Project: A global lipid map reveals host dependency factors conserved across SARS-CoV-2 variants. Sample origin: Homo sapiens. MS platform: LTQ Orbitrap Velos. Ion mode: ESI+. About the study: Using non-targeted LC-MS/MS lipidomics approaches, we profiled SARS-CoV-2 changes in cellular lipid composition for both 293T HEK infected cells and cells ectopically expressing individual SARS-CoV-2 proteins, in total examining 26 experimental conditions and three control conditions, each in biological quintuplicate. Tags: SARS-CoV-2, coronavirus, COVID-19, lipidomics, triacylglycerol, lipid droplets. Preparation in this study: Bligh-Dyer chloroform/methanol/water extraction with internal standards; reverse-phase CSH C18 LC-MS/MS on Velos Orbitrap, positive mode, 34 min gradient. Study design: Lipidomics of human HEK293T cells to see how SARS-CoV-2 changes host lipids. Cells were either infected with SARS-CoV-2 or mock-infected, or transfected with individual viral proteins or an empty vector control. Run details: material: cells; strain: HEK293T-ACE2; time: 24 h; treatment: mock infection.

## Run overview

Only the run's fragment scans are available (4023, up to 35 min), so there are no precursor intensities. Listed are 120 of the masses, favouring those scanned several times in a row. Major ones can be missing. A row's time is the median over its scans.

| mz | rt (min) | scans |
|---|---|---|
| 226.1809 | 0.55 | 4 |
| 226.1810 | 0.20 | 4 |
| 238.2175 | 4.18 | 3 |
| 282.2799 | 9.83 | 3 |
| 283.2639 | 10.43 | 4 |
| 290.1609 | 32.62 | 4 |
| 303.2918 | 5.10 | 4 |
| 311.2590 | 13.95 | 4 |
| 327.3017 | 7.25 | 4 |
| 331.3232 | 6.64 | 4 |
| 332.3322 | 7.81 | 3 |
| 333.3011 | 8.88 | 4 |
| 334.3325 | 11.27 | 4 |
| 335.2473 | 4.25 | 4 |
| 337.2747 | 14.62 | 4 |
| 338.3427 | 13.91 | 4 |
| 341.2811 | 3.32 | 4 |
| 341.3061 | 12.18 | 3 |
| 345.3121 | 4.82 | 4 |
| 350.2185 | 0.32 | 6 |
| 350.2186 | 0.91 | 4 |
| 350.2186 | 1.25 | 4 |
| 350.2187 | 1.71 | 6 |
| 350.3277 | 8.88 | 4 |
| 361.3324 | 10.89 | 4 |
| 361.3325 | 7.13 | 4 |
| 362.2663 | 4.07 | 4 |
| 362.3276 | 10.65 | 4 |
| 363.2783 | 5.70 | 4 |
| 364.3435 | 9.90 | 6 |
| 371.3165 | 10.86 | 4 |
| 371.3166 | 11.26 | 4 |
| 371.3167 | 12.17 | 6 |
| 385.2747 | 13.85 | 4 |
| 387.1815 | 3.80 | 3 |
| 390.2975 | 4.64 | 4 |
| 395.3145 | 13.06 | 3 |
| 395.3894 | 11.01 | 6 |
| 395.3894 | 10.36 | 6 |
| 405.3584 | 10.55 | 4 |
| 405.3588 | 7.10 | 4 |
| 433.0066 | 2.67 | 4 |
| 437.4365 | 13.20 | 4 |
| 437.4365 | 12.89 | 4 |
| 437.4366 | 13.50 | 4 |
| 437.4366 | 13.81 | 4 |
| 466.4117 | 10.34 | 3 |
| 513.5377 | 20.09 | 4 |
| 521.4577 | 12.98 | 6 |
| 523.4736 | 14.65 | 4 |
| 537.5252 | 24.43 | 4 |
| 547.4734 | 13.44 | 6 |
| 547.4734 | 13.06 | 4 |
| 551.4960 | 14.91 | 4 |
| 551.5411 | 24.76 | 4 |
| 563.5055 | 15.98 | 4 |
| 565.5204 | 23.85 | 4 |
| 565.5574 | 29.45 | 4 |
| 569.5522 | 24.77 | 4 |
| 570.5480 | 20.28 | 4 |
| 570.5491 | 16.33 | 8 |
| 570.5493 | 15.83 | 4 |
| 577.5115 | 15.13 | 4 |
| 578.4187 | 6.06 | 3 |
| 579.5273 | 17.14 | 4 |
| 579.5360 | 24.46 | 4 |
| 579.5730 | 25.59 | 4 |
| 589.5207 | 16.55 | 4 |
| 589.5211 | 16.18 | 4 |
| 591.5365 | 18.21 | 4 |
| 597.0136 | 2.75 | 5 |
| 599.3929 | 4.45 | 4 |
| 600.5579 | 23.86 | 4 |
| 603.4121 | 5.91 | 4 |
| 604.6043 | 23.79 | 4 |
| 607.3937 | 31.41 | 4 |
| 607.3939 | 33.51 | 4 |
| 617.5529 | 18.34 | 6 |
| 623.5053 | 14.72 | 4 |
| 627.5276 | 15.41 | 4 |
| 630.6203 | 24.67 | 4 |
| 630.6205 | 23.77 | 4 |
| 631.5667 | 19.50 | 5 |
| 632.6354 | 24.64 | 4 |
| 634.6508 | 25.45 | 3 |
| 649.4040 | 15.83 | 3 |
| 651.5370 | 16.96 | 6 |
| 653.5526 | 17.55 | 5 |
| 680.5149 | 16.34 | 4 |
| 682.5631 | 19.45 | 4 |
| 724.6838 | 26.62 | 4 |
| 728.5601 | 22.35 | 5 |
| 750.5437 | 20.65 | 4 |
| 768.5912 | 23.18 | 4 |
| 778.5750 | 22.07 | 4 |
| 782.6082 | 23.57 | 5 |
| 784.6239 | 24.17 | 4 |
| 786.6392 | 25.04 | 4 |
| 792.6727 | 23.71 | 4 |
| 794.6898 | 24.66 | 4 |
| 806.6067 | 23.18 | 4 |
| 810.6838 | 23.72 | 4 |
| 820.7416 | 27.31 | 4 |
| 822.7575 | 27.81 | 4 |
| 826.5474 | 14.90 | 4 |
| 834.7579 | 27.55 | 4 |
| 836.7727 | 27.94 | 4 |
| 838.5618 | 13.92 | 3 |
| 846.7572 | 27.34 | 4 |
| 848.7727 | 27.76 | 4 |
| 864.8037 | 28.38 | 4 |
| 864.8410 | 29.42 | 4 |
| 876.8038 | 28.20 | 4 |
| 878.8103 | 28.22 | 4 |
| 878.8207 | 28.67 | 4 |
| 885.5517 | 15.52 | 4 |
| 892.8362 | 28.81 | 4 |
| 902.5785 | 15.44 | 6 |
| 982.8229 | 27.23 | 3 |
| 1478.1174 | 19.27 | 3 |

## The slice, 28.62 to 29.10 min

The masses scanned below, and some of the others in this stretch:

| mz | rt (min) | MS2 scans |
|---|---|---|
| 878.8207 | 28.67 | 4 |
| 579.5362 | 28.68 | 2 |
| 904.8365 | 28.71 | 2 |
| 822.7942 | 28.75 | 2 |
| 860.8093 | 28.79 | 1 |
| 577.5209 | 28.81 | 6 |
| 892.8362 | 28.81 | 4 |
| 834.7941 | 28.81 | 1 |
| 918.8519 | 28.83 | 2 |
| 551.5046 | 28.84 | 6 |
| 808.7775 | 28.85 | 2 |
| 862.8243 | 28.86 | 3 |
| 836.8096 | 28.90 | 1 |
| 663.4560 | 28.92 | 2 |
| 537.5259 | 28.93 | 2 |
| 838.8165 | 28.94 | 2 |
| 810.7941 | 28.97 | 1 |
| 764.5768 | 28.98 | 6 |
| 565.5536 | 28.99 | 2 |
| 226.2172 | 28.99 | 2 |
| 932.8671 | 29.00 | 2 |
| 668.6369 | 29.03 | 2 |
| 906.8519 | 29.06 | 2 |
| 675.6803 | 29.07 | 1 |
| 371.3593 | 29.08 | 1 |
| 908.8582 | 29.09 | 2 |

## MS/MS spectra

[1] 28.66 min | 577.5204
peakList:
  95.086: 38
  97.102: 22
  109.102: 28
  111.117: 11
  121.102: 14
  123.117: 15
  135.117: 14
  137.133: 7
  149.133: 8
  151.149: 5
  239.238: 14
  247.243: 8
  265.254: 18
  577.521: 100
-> Composition C37H69O4+; not identified further. Class: Glycerolipids.

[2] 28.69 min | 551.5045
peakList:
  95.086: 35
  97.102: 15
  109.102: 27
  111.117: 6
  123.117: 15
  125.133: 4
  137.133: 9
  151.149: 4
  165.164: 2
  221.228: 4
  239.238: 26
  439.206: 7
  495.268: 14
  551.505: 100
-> Composition C35H67O4+; not identified further. Class: Glycerolipids.

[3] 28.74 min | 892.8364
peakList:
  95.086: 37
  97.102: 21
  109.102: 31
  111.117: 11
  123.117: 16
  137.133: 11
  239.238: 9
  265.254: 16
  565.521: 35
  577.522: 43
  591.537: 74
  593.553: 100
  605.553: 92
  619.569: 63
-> Lipid: TG 53:1 (C56H106O6, [M+NH4]+).

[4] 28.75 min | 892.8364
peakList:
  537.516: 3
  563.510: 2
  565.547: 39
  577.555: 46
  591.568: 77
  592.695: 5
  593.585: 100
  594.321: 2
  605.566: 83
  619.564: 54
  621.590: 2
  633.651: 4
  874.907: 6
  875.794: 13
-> Best ion formula, uncertain: C56H110NO6+.

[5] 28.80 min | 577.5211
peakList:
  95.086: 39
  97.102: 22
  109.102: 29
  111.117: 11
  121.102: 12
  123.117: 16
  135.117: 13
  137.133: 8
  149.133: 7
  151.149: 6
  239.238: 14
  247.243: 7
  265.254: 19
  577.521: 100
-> Assigned product ions: 109.102 C8H13+, 97.102 C7H13+, 95.086 C7H11+. Composition C37H69O4+; not identified further. Class: Glycerolipids.

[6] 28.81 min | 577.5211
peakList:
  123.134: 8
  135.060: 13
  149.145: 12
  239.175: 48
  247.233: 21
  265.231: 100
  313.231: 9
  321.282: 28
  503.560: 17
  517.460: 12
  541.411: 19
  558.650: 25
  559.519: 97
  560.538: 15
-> Best ion formula, uncertain: C37H69O4+. Much of the strong signal is not assigned to this ion.

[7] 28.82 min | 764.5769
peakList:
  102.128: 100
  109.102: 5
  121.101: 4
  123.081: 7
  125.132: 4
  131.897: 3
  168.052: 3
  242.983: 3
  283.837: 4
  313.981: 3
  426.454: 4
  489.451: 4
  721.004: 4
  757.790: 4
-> Small ions: 123.081 C8H11O+, 109.102 C8H13+, 102.128 C6H16N+. No formula scored well. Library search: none.

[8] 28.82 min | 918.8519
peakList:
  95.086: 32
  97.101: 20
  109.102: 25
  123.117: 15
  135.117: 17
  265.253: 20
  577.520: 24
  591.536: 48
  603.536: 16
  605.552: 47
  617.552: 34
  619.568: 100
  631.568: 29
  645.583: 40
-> Lipid: TG 55:2 (C58H108O6, [M+NH4]+).

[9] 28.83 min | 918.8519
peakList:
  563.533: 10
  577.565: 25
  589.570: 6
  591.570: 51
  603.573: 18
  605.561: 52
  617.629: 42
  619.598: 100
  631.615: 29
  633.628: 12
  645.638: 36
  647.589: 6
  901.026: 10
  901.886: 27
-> Assigned product ions: 617.629 C42H81O2+, 603.573 C40H75O3+, 591.570 C39H75O3+. Best ion formula, uncertain: C58H112NO6+.

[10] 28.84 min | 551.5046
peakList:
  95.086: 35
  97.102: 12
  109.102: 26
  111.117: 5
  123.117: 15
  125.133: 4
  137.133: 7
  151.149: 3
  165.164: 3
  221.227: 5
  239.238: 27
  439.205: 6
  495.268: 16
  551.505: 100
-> Peaks explained: 239.238 C16H31O+, 95.086 C7H11+. Composition C35H67O4+; not identified further. Class: Glycerolipids.

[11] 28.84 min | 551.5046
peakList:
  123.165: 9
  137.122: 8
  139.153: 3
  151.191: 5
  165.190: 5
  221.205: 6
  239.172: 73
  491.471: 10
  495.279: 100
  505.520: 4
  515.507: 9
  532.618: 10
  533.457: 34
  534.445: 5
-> Composition C35H67O4+; not identified further. This scan alone may not settle the call. Much of the strong signal is not assigned to this ion.

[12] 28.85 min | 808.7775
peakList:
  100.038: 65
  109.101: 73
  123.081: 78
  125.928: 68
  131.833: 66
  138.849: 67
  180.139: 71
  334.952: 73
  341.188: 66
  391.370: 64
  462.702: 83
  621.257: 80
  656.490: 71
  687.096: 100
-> Peaks explained: 180.139 C11H18NO+, 123.081 C8H11O+, 109.101 C8H13+. Best ion formula, uncertain: C51H102NO5+.

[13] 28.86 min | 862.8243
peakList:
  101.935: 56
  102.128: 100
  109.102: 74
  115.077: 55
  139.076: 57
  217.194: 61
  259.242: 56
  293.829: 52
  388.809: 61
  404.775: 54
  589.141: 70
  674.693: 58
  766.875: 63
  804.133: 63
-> Best ion formula, uncertain: C55H108NO5+.

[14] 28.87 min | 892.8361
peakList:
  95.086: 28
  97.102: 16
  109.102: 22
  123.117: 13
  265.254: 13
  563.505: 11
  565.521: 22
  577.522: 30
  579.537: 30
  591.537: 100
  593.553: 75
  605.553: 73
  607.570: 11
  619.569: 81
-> Fragment formulas: 619.569 C40H75O4+, 605.553 C39H73O4+, 593.553 C38H73O4+, 591.537 C38H71O4+. Lipid: TG 53:1 (C56H106O6, [M+NH4]+).

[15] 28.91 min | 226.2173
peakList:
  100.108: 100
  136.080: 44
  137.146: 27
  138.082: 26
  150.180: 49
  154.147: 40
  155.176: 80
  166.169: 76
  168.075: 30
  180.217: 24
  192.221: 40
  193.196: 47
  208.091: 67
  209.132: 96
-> Best ion formula, uncertain: C14H28NO+. Much of the strong signal is not assigned to this ion.

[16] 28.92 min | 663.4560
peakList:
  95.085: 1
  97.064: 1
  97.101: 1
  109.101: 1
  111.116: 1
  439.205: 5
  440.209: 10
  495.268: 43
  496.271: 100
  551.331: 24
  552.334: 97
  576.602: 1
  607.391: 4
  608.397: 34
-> [M+H]+ of C42H63O4P, probably Tris(2,4-di-tert-butylphenyl)phosphate, CC(C)(C)c1ccc(OP(=O)(Oc2ccc(C(C)(C)C)cc2C(C)(C)C)Oc2ccc(C(C)(C)C)cc2C(C)(C)C)c(C(C)(C)C)c1.

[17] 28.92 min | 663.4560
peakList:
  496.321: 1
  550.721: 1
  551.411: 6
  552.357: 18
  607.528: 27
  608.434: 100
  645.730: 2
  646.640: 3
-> [M+H]+ of C42H63O4P, probably Tris(2,4-di-tert-butylphenyl)phosphate, CC(C)(C)c1ccc(OP(=O)(Oc2ccc(C(C)(C)C)cc2C(C)(C)C)Oc2ccc(C(C)(C)C)cc2C(C)(C)C)c(C(C)(C)C)c1. Class: Organic phosphoric acids and derivatives. This scan alone may not settle the call.
Structure candidates for C42H63O4P [M+H]+, most likely first: Tris(2,4-di-tert-butylphenyl)phosphate, CC(C)(C)c1ccc(OP(=O)(Oc2ccc(C(C)(C)C)cc2C(C)(C)C)Oc2ccc(C(C)(C)C)cc2C(C)(C)C)c(C(C)(C)C)c1, p=77%; other, p=23%

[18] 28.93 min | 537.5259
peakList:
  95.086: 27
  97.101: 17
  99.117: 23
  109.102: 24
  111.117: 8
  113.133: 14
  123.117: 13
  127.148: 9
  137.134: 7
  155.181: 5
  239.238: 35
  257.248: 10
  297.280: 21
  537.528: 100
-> Ranked ion formulas (unconfirmed): C35H69O3+ 0.79. The first would be C35H68O3 as [M+H]+. Assuming C35H69O3+: assigned product ions: 239.238 C16H31O+, 109.102 C8H13+, 95.086 C7H11+. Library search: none.

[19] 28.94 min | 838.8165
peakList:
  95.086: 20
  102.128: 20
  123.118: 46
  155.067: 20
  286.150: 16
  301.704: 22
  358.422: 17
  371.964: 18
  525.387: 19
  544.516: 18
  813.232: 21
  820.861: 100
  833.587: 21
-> Small ions: 123.118 C9H15+, 102.128 C6H16N+, 95.086 C7H11+. No formula scored well. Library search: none.

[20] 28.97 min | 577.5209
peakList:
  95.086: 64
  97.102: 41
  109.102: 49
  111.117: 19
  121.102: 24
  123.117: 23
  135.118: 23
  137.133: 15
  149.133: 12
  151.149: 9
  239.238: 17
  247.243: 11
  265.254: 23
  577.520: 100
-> Composition C37H69O4+; not identified further. Class: Glycerolipids.

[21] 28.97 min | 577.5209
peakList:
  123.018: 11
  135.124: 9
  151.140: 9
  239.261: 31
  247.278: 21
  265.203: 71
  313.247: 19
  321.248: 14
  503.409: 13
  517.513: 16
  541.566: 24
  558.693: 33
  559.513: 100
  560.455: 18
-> Neutral losses: H2O to 559.513. Composition C37H69O4+; not identified further. Much of the strong signal is not assigned to this ion.

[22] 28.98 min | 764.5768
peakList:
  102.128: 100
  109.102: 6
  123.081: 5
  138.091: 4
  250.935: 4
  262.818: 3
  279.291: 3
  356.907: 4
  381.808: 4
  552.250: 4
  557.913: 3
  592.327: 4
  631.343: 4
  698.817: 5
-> Small ions: 109.102 C8H13+, 102.128 C6H16N+. No formula scored well. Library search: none.

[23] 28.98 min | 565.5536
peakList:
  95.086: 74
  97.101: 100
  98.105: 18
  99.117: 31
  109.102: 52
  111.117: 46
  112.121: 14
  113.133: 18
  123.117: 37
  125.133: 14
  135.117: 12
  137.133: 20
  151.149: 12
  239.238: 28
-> Small ions: 123.117 C9H15+, 111.117 C8H15+, 109.102 C8H13+, 97.101 C7H13+, 95.086 C7H11+. Ranked ion formulas (unconfirmed): C37H73O3+ 0.30. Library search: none.

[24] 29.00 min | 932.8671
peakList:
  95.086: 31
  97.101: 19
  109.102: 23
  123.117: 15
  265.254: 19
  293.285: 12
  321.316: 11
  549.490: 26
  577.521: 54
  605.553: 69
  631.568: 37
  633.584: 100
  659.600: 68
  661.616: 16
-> triacylglycerol; TG 56:2; C59H110O6; [M+NH4]+. Only the total of carbons and double bonds is known.

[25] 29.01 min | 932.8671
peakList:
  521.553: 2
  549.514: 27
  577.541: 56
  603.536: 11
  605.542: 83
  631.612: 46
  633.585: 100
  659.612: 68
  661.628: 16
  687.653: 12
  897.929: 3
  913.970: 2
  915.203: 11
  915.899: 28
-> Fragment formulas: 687.653 C42H87O6+, 633.585 C41H77O4+, 603.536 C39H71O4+. Composition C59H114NO6+; not identified further. Class: Glycerolipids.

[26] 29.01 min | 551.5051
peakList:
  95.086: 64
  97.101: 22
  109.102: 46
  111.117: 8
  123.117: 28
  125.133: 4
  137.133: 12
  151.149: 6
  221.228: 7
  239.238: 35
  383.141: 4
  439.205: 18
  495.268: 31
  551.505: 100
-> Assigned ions: 239.238 C16H31O+, 109.102 C8H13+, 95.086 C7H11+. Composition C35H67O4+; not identified further. Class: Glycerolipids.

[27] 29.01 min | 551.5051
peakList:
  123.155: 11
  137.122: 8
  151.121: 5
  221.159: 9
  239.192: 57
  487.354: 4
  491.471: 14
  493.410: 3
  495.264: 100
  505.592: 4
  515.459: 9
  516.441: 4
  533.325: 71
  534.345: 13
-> Composition C35H67O4+; not identified further. This scan alone may not settle the call. Much of the strong signal is not assigned to this ion.

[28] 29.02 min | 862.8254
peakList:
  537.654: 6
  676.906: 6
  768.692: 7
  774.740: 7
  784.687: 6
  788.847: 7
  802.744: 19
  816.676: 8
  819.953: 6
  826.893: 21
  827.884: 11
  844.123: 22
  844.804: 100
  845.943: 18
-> Best ion formula, uncertain: C55H108NO5+.

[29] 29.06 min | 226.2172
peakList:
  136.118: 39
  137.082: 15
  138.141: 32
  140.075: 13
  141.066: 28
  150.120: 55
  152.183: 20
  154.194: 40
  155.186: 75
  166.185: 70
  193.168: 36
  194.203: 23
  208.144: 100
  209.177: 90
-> Best ion formula, uncertain: C14H28NO+. This scan alone may not settle the call. Much of the strong signal is not assigned to this ion.

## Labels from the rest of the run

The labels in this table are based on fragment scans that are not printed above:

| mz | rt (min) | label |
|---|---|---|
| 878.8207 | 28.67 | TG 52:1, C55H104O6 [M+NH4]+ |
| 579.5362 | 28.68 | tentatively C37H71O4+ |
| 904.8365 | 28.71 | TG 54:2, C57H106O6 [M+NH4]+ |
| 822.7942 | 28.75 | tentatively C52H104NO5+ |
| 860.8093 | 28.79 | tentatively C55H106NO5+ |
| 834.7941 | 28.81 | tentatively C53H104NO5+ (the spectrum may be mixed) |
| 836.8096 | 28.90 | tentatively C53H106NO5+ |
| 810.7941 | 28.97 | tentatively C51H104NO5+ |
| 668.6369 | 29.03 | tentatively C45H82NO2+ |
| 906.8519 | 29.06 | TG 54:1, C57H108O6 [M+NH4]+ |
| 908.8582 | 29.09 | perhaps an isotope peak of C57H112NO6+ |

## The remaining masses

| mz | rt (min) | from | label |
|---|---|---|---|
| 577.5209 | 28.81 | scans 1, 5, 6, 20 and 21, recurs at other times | C37H69O4+ (perhaps background, or a peak's tail) |
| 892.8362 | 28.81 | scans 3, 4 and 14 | TG 53:1, C56H106O6 [M+NH4]+ |
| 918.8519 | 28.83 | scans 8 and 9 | TG 55:2, C58H108O6 [M+NH4]+ |
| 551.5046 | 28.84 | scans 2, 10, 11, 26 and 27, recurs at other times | C35H67O4+ (perhaps background, or a peak's tail) |
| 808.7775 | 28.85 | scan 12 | tentatively C51H102NO5+ |
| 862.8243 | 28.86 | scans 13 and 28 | tentatively C55H108NO5+ |
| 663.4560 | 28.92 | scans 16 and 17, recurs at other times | likely Tris(2,4-di-tert-butylphenyl)phosphate, C42H63O4P [M+H]+, usually a lab contaminant (perhaps background, or a peak's tail) |
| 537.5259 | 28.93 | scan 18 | unlabelled |
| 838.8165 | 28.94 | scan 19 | unlabelled |
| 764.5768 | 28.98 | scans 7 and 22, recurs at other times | unlabelled (perhaps background, or a peak's tail) |
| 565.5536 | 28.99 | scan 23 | unlabelled |
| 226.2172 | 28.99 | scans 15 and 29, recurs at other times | tentatively C14H28NO+ (the spectrum may be mixed) (perhaps background, or a peak's tail) |
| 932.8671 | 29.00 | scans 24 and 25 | TG 56:2, C59H110O6 [M+NH4]+ |
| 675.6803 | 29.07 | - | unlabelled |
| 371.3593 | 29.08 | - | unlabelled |